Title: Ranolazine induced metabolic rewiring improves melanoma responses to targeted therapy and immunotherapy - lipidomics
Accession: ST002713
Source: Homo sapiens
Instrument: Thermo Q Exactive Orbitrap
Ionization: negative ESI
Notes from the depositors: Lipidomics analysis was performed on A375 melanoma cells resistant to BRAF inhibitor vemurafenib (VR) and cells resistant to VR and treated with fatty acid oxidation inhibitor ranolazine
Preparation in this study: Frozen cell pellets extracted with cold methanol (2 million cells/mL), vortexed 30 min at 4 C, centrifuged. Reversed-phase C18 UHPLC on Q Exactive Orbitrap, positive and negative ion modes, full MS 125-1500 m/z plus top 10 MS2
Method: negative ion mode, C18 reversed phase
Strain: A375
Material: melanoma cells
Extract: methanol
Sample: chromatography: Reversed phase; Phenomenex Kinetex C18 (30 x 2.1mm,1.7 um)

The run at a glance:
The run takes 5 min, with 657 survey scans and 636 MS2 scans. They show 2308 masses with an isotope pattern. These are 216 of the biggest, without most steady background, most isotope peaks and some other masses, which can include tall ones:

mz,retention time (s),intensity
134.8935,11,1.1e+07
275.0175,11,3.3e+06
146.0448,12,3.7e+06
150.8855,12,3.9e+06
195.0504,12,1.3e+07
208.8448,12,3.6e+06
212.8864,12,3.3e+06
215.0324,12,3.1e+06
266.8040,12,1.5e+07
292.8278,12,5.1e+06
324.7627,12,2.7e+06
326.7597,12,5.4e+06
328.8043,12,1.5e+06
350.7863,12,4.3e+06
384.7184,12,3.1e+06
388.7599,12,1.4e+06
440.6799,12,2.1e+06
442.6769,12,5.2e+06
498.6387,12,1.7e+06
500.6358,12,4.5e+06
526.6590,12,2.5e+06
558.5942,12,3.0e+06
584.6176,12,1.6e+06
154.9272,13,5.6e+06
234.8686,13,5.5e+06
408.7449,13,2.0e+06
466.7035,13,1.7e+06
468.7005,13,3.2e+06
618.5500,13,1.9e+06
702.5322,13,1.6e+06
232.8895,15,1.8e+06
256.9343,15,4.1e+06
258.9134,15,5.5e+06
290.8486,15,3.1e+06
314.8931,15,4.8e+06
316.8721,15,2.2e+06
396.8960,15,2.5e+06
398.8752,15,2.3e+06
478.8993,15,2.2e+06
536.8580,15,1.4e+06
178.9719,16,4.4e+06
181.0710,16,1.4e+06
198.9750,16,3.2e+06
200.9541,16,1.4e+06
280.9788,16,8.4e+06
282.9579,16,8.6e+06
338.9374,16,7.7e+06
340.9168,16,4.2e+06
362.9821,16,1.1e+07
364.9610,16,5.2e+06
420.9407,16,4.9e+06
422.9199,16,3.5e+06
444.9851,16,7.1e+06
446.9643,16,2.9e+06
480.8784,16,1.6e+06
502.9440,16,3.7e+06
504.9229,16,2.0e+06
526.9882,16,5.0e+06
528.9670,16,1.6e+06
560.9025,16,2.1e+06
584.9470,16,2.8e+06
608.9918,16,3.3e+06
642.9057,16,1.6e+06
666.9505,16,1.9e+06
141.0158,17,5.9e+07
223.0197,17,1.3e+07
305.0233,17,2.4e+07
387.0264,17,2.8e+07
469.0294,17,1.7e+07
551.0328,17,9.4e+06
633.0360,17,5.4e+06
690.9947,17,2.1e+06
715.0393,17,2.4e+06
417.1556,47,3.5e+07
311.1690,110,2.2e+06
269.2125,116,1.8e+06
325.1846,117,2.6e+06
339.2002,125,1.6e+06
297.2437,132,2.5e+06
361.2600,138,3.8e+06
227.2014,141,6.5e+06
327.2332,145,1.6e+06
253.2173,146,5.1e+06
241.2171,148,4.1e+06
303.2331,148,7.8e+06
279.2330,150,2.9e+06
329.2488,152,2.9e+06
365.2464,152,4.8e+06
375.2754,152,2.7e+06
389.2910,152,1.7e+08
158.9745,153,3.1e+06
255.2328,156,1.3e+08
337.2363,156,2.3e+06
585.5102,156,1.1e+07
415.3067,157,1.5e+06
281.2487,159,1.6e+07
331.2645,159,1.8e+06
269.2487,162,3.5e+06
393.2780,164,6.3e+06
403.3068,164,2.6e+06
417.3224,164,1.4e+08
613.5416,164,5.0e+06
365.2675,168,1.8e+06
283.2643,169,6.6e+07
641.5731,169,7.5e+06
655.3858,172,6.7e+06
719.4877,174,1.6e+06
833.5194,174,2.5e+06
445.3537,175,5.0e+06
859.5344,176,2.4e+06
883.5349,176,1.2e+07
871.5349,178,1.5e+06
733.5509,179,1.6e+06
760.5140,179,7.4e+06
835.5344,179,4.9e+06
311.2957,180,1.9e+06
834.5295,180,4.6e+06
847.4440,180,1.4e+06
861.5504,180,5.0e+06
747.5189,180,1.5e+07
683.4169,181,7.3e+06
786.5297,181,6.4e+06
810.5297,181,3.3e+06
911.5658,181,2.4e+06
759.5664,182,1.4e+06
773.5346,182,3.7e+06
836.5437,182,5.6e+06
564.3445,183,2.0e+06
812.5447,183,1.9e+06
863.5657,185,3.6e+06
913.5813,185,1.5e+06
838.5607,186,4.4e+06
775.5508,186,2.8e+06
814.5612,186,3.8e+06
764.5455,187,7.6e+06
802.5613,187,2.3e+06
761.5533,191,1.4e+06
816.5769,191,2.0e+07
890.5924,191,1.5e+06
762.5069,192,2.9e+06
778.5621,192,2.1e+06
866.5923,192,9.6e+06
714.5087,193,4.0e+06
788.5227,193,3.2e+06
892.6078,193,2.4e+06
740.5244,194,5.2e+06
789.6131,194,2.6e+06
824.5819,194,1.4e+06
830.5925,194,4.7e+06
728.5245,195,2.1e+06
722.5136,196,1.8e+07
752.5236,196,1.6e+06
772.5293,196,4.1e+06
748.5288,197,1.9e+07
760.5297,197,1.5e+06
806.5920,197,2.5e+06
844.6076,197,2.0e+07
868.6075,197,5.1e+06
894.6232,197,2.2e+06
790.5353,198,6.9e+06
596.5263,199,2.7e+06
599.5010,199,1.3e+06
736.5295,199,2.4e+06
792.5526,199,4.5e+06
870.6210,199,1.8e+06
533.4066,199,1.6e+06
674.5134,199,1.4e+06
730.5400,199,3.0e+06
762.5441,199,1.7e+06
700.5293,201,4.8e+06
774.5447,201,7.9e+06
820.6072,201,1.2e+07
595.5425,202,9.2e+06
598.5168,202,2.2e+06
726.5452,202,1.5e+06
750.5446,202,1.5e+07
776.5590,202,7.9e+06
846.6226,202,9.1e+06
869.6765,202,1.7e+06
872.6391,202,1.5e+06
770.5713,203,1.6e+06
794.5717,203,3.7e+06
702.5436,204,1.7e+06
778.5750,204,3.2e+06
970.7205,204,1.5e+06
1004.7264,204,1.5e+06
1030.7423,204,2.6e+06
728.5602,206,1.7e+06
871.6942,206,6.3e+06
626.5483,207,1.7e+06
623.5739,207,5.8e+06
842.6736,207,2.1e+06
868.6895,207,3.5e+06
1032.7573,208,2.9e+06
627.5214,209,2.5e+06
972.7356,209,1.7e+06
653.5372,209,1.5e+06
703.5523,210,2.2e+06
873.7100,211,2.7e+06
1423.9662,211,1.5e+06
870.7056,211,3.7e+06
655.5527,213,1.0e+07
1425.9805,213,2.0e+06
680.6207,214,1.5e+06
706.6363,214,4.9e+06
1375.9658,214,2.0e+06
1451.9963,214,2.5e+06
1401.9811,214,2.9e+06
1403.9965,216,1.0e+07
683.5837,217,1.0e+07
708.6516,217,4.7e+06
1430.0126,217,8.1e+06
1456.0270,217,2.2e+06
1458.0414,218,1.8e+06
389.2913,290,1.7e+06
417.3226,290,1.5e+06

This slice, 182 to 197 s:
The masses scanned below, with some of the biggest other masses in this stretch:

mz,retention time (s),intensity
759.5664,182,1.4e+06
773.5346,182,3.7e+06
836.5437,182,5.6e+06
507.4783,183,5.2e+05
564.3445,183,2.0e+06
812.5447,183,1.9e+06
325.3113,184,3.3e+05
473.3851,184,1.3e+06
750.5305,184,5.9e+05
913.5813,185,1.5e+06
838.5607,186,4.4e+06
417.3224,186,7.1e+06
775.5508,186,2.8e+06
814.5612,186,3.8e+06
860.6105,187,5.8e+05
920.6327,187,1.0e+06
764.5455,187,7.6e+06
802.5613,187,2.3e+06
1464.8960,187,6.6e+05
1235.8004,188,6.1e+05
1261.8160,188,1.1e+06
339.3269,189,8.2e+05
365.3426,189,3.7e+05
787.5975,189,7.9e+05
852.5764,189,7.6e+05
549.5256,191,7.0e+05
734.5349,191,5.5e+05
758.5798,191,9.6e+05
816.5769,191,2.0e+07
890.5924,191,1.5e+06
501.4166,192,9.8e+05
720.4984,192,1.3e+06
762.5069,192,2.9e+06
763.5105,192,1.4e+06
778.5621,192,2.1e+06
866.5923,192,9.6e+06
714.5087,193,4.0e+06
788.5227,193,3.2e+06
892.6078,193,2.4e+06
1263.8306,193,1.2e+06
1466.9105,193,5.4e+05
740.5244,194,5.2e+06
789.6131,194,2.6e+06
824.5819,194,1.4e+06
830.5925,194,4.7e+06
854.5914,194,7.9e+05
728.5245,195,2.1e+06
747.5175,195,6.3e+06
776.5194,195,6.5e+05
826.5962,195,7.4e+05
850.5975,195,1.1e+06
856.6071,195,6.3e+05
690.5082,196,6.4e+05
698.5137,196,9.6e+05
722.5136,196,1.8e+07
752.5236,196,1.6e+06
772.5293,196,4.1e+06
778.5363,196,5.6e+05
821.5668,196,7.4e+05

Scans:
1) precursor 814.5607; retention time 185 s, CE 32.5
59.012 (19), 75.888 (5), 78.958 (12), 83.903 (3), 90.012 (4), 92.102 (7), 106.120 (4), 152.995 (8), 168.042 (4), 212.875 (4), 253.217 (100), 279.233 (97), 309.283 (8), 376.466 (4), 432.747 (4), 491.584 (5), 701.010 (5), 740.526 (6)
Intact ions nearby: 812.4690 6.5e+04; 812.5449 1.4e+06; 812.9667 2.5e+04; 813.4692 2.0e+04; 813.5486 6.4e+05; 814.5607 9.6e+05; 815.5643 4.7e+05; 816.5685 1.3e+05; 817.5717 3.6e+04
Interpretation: phosphatidylcholine; PC 16:1_18:2; C42H78NO8P; [M+CH3COO]-.
Peak formulas, by exact mass:
- 279.233 C18H31O2-
- 253.217 C16H29O2-
- 168.042 C4H11NO4P-
- 152.995 C3H6O5P-

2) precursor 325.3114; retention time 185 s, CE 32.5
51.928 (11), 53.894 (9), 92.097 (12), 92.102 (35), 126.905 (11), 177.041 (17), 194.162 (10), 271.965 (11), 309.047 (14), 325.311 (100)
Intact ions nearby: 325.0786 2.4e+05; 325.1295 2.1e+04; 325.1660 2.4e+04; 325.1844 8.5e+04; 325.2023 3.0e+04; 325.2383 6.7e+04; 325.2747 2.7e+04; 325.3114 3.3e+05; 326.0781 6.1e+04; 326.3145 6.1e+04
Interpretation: Ion formula probably C21H41O2-. The spectrum may be mixed.

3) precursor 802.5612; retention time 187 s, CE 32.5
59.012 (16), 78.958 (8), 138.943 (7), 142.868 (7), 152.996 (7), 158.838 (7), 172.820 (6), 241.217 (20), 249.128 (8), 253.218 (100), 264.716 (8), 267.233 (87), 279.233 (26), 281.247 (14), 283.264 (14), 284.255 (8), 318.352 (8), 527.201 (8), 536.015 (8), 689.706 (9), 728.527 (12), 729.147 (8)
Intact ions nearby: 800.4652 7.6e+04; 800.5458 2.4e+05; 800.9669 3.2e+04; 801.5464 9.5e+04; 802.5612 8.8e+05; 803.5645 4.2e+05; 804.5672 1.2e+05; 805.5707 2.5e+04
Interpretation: Level 3: PC 16:1_17:1 | C41H78NO8P | [M+CH3COO]-.
Peak formulas, by exact mass:
- 283.264 C18H35O2-
- 279.233 C18H31O2-
- 267.233 C17H31O2-
- 253.218 C16H29O2-
- 249.128 C18H17O-
- 241.217 C15H29O2-
- 152.996 C3H6O5P-
- 138.943 CO6P-

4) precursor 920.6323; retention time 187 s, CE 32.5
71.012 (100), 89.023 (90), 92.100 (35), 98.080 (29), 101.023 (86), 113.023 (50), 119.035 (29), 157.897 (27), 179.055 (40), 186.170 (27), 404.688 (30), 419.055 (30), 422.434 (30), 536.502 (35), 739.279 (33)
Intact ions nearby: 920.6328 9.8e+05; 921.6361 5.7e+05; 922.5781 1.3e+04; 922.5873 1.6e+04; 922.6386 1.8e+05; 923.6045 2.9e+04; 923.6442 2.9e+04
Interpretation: Ion formula probably C48H90NO15-.

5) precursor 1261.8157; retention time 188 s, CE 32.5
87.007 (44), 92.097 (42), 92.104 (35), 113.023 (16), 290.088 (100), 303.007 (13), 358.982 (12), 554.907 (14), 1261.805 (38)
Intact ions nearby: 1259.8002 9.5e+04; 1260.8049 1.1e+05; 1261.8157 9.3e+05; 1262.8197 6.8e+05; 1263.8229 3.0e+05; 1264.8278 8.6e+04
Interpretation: Ion formula probably C65H117N2O21-.

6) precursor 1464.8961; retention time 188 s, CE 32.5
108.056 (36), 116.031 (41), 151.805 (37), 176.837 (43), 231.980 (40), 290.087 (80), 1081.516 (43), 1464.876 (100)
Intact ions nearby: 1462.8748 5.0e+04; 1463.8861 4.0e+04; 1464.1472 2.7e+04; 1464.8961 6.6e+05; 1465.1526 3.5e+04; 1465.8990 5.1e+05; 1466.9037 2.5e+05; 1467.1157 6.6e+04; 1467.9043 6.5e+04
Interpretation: Ion formula probably C73H130N3O26-.

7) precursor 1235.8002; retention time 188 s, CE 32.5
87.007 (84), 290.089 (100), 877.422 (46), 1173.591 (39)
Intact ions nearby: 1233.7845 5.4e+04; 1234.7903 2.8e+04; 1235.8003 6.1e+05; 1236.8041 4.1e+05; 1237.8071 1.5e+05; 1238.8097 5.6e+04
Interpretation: Tentatively GM3 d18:0/22:1, CCCCCCCCC=CCCCCCCCCCCCC(=O)NC(COC1OC(CO)C(OC2OC(CO)C(O)C(OC3(C(=O)O)CC(O)C(NC(C)=O)C(C(O)C(O)CO)O3)C2O)C(O)C1O)C(O)CCCCCCCCCCCCCCC or a related isomer (C63H116N2O21, [M-H]-).

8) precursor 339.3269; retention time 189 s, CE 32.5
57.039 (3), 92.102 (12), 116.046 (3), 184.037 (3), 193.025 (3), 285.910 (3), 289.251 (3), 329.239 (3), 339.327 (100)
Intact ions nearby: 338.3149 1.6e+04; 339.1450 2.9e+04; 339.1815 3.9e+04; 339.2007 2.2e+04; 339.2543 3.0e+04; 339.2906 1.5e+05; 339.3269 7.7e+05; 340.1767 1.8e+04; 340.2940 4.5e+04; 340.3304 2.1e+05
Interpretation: Ion formula probably C22H43O2-.

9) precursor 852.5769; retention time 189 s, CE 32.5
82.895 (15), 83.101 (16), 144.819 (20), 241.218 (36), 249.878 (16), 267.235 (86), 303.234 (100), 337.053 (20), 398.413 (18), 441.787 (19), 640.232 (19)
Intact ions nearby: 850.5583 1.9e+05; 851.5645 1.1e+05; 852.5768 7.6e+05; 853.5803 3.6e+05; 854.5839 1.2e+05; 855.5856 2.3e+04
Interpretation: Likely formula C46H82NO8P ([M+HCOO]-, ion C47H83NO10P-).

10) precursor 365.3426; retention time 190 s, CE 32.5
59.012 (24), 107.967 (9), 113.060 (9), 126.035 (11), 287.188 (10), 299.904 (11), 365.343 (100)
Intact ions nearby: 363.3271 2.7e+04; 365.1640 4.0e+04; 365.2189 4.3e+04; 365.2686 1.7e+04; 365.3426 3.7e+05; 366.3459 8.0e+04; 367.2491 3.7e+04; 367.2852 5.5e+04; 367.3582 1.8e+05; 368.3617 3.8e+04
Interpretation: Ion formula probably C24H45O2-.

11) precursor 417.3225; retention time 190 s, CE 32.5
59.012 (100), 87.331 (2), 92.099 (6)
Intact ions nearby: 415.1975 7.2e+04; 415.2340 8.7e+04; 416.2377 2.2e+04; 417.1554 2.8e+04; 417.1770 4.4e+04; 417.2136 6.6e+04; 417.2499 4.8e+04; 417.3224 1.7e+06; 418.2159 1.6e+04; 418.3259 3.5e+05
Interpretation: Ion formula probably C23H45O6-.

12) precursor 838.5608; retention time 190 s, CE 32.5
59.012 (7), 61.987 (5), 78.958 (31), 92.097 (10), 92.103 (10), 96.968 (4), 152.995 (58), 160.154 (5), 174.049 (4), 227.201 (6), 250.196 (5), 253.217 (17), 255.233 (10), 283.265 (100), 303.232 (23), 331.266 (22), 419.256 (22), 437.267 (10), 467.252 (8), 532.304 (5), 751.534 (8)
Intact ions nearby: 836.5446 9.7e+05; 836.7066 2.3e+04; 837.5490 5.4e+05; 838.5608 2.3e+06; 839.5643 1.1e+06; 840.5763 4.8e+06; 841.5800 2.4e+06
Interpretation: Likely formula C46H82NO10P ([M-H]-, ion C46H81NO10P-). (p = 0.92).
Peak formulas, by exact mass:
- 532.304 C26H47NO8P-
- 437.267 C21H42O7P-
- 419.256 C21H40O6P-
- 303.232 C20H31O2-
- 283.265 C18H35O2-
- 255.233 C16H31O2-
- 253.217 C16H29O2-
- 227.201 C14H27O2-
- 152.995 C3H6O5P-

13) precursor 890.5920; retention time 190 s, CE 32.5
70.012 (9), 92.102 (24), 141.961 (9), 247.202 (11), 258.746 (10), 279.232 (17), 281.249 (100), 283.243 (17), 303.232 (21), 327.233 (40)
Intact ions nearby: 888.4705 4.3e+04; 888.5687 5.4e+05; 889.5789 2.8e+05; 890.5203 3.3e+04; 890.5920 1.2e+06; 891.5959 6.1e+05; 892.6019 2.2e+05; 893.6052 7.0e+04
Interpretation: Likely formula C48H82NO8P ([M+CH3COO]-, ion C50H85NO10P-). (p = 0.90).
Peak formulas, by exact mass:
- 327.233 C22H31O2-
- 303.232 C20H31O2-
- 283.243 C21H31-
- 281.249 C18H33O2-
- 279.232 C18H31O2-

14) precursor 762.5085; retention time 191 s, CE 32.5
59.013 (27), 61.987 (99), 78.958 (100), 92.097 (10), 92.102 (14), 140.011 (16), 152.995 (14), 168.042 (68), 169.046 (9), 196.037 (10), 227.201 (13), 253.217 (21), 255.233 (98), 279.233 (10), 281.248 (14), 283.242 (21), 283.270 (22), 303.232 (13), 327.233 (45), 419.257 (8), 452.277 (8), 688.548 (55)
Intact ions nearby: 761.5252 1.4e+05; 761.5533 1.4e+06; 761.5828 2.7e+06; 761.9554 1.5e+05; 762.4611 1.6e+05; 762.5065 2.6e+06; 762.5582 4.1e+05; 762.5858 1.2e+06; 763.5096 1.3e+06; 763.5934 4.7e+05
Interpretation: [M-H]- of PE 16:0_22:6, C43H74NO8P (rule-based lipid annotation).
Peak formulas, by exact mass:
- 452.277 C21H43NO7P-
- 419.257 C21H40O6P-
- 327.233 C22H31O2-
- 303.232 C20H31O2-
- 281.248 C18H33O2-
- 279.233 C18H31O2-
- 255.233 C16H31O2-
- 253.217 C16H29O2-
- 227.201 C14H27O2-
- 196.037 C5H11NO5P-
- 168.042 C4H11NO4P-
- 152.995 C3H6O5P-
- 140.011 C2H7NO4P-

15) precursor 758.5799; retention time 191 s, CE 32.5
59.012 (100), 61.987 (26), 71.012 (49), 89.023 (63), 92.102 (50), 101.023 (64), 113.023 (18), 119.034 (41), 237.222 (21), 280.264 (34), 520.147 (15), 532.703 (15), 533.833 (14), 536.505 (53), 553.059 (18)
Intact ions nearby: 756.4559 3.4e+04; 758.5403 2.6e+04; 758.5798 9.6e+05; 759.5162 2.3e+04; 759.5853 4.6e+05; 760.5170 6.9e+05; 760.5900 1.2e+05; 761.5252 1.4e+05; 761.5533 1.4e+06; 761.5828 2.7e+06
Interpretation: Ion formula probably C42H80NO10-. This scan alone may not settle the call. Some main peaks are unassigned, so the spectrum may be mixed.

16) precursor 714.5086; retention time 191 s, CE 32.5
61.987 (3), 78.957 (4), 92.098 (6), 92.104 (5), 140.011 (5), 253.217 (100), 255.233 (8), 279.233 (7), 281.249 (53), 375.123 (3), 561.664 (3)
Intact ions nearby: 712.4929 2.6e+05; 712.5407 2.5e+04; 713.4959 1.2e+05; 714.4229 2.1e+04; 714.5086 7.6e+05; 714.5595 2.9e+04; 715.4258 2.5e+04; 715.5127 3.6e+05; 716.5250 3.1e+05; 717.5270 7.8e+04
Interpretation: [M-H]- of PE 16:1_18:1, C39H74NO8P (rule-based lipid annotation).
Peak formulas, by exact mass:
- 281.249 C18H33O2-
- 279.233 C18H31O2-
- 255.233 C16H31O2-
- 253.217 C16H29O2-
- 140.011 C2H7NO4P-

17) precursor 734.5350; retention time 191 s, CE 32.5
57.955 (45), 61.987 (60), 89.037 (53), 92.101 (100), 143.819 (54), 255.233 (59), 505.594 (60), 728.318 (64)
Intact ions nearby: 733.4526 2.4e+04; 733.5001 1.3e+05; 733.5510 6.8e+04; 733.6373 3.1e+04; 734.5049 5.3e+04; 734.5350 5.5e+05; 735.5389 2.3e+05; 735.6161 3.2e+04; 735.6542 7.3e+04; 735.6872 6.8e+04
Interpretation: Appears at about the same time as scan 15, and together they fit one molecule, C40H77NO8, as [M+CH3COO]- there and [M+Cl]- here. Without that clue: Ion formula probably C39H77NO9P-. Some main peaks are unassigned, so the spectrum may be mixed.

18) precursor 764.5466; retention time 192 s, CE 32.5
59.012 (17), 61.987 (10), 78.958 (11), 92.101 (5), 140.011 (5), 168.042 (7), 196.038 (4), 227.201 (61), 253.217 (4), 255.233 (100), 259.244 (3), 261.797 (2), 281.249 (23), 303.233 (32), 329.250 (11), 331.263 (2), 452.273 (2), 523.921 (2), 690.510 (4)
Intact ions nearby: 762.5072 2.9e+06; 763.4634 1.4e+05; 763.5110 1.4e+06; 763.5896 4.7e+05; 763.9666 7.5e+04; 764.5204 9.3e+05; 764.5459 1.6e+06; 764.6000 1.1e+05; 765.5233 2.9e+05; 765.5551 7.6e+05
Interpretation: PC 14:0_16:0, C38H76NO8P, [M+CH3COO]-; phosphatidylcholine by its class-specific fragments.
Peak formulas, by exact mass:
- 303.233 C20H31O2-
- 281.249 C18H33O2-
- 255.233 C16H31O2-
- 253.217 C16H29O2-
- 227.201 C14H27O2-
- 168.042 C4H11NO4P-
- 140.011 C2H7NO4P-

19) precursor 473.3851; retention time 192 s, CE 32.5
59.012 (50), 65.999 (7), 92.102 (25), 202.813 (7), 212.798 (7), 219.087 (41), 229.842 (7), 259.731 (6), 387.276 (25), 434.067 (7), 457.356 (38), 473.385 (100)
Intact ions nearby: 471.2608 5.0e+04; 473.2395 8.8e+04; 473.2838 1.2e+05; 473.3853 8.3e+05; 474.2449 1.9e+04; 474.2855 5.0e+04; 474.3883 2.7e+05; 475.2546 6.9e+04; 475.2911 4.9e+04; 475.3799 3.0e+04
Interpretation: Ion formula probably C27H53O6-. This scan alone may not settle the call.

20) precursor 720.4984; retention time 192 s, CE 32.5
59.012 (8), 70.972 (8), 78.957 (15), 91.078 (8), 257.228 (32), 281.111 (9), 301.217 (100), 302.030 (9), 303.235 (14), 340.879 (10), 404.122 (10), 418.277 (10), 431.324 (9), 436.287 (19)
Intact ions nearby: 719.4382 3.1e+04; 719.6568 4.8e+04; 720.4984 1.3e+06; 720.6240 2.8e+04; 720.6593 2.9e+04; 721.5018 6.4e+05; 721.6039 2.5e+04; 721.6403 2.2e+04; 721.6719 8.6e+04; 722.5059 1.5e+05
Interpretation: Likely the lipid PE 36:4 (C41H74NO8P, [M-H-H2O]-). This ion alone may not settle the call. (p = 0.85).
Peak formulas, by exact mass:
- 301.217 C20H29O2-
- 257.228 C19H29-

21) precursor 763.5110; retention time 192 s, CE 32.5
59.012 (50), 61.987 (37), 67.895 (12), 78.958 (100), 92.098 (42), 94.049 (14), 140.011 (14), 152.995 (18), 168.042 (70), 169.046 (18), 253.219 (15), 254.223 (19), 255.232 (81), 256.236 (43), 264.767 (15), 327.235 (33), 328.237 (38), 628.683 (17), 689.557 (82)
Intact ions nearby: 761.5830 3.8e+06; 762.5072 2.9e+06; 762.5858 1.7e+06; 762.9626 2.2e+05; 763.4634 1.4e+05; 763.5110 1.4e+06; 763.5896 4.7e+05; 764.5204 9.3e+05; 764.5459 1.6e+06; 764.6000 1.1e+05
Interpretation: Composition C43H73NO8P-; not identified further. The selected precursor is its M+1 isotope peak.

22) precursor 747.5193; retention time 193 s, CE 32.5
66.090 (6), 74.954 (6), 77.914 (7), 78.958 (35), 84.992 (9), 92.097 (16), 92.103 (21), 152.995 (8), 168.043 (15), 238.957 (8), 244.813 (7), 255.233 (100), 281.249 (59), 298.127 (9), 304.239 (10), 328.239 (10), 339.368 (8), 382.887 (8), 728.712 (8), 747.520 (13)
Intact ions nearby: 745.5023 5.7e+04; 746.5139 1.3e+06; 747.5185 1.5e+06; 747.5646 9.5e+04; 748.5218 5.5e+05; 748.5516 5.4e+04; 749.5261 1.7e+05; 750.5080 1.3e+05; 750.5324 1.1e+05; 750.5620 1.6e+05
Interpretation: The fragments point to phosphatidylglycerol (or its isomer BMP): PG 16:0_18:1, C40H77O10P, [M-H]-.
Peak formulas, by exact mass:
- 747.520 C40H76O10P- precursor
- 328.239 C22H32O2-•
- 255.233 C16H31O2-
- 168.043 C8H8O4-•
- 152.995 C3H6O5P-
- 84.992 C3HO3-

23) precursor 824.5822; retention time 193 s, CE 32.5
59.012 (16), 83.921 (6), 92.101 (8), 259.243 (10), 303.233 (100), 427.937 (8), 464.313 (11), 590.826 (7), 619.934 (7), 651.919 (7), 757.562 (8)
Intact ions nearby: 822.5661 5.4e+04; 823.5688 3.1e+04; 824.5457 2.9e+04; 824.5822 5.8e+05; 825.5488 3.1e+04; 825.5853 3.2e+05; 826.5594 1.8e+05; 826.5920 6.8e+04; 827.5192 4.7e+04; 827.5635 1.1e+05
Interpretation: Likely formula C44H80NO7P ([M+CH3COO]-, ion C46H83NO9P-). (p = 0.92). Class: Glycerophospholipids.
Peak formulas, by exact mass:
- 464.313 C23H47NO6P-
- 303.233 C20H31O2-
- 259.243 C19H31-

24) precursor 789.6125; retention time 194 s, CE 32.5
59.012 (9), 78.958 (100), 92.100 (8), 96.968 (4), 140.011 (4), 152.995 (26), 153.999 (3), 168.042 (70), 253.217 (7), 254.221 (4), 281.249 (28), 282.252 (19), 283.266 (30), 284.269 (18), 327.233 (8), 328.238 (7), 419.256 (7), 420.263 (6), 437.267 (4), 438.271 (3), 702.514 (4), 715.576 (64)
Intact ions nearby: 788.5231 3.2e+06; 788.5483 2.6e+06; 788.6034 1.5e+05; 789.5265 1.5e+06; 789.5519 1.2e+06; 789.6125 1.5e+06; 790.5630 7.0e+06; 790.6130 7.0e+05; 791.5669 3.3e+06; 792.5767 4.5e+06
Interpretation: Composition C43H86N2O8P-; not identified further. (p = 0.97) Class: Sphingolipids. The spectrum may be mixed.
Peak formulas, by exact mass:
- 715.576 C40H80N2O6P-
- 419.256 C21H40O6P-
- 327.233 C22H31O2-
- 281.249 C18H33O2-
- 253.217 C16H29O2-
- 168.042 C4H11NO4P-
- 140.011 C2H7NO4P-

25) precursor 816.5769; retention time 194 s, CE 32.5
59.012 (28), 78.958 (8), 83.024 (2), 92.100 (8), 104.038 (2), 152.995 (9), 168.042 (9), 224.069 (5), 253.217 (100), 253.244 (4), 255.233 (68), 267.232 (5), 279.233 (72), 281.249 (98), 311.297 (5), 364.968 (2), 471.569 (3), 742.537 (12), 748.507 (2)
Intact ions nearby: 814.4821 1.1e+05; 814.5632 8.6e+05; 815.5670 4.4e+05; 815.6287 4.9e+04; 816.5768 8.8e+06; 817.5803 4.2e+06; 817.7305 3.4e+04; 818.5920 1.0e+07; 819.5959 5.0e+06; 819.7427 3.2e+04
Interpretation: Level 3: PC 34:2 | C42H80NO8P | [M+CH3COO]-.
Peak formulas, by exact mass:
- 742.537 C41H77NO8P-
- 281.249 C18H33O2-
- 279.233 C18H31O2-
- 267.232 C17H31O2-
- 255.233 C16H31O2-
- 253.217 C16H29O2-
- 224.069 C7H15NO5P-
- 168.042 C4H11NO4P-
- 152.995 C3H6O5P-

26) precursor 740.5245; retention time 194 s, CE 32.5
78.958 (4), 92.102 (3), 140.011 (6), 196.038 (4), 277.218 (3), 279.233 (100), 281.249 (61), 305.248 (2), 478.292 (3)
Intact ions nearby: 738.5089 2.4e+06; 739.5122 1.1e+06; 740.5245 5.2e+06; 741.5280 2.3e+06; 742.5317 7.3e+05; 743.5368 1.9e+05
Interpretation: PE 18:1_18:2, C41H76NO8P, [M-H]-; phosphatidylethanolamine by its class-specific fragments.
Peak formulas, by exact mass:
- 281.249 C18H33O2-
- 279.233 C18H31O2-
- 140.011 C2H7NO4P-

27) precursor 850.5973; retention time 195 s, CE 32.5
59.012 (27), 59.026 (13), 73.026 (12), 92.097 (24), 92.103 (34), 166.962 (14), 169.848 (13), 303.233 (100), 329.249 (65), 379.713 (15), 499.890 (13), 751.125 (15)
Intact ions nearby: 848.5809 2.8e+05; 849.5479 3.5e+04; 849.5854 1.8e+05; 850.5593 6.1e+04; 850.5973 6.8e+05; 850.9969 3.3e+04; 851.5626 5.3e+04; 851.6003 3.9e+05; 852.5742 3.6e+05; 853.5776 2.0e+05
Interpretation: Tentatively the lipid PS O-42:5 (C48H86NO9P, [M-H]-). (p = 0.57).
Peak formulas, by exact mass:
- 329.249 C22H33O2-
- 303.233 C20H31O2-

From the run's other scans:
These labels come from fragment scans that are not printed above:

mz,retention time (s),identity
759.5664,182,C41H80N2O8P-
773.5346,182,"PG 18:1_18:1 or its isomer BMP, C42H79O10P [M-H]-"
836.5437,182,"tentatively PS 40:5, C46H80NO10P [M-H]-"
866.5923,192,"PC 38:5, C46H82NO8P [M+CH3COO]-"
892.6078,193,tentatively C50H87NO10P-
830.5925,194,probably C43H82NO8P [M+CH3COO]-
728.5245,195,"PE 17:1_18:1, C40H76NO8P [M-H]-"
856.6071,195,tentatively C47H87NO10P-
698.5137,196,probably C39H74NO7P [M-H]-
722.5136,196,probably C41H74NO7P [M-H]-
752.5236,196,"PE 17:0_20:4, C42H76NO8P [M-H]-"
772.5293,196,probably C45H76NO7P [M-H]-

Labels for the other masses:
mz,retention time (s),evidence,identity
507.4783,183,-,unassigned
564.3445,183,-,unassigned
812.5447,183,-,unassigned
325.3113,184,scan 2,tentatively C21H41O2- (the spectrum may be mixed)
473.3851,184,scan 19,tentatively C27H53O6-
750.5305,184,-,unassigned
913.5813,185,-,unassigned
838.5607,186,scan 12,probably C46H82NO10P [M-H]-
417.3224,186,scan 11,tentatively C23H45O6-
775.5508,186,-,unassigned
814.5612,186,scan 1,"PC 16:1_18:2, C42H78NO8P [M+CH3COO]-"
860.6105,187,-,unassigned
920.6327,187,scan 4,tentatively C48H90NO15-
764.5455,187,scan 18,"PC 14:0_16:0, C38H76NO8P [M+CH3COO]-"
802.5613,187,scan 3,"PC 16:1_17:1, C41H78NO8P [M+CH3COO]-"
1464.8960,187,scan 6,tentatively C73H130N3O26-
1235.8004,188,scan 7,"tentatively GM3 d18:0/22:1 or an isomer, C63H116N2O21 [M-H]-"
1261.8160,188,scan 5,tentatively C65H117N2O21-
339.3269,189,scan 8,tentatively C22H43O2-
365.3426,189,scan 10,tentatively C24H45O2-
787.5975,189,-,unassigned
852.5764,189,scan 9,probably C46H82NO8P [M+HCOO]-
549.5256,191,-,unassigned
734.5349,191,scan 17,tentatively C39H77NO9P- (the spectrum may be mixed)
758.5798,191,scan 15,tentatively C42H80NO10- (the spectrum may be mixed)
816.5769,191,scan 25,"PC 34:2, C42H80NO8P [M+CH3COO]-"
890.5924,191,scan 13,probably C48H82NO8P [M+CH3COO]-
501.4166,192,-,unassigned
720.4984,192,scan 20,"likely PE 36:4, C41H74NO8P [M-H-H2O]-"
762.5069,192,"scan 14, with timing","PE 16:0_22:6, C43H74NO8P [M-H]-, though it may just be [M+Na-2H]- of the molecule that gives 740.5244 (PE 18:1_18:2)"
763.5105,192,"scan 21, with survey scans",probably an isotope peak of 762.5069
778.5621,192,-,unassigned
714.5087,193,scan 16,"PE 16:1_18:1, C39H74NO8P [M-H]-"
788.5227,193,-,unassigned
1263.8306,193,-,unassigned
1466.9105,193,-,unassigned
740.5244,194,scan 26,"PE 18:1_18:2, C41H76NO8P [M-H]-"
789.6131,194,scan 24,C43H86N2O8P- (the spectrum may be mixed)
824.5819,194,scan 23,probably C44H80NO7P [M+CH3COO]-
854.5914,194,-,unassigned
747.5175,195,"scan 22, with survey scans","probably an isotope peak of 746.5138, and not the ion that its scan alone suggests"
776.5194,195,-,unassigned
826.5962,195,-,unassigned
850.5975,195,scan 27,"tentatively PS O-42:5, C48H86NO9P [M-H]-"
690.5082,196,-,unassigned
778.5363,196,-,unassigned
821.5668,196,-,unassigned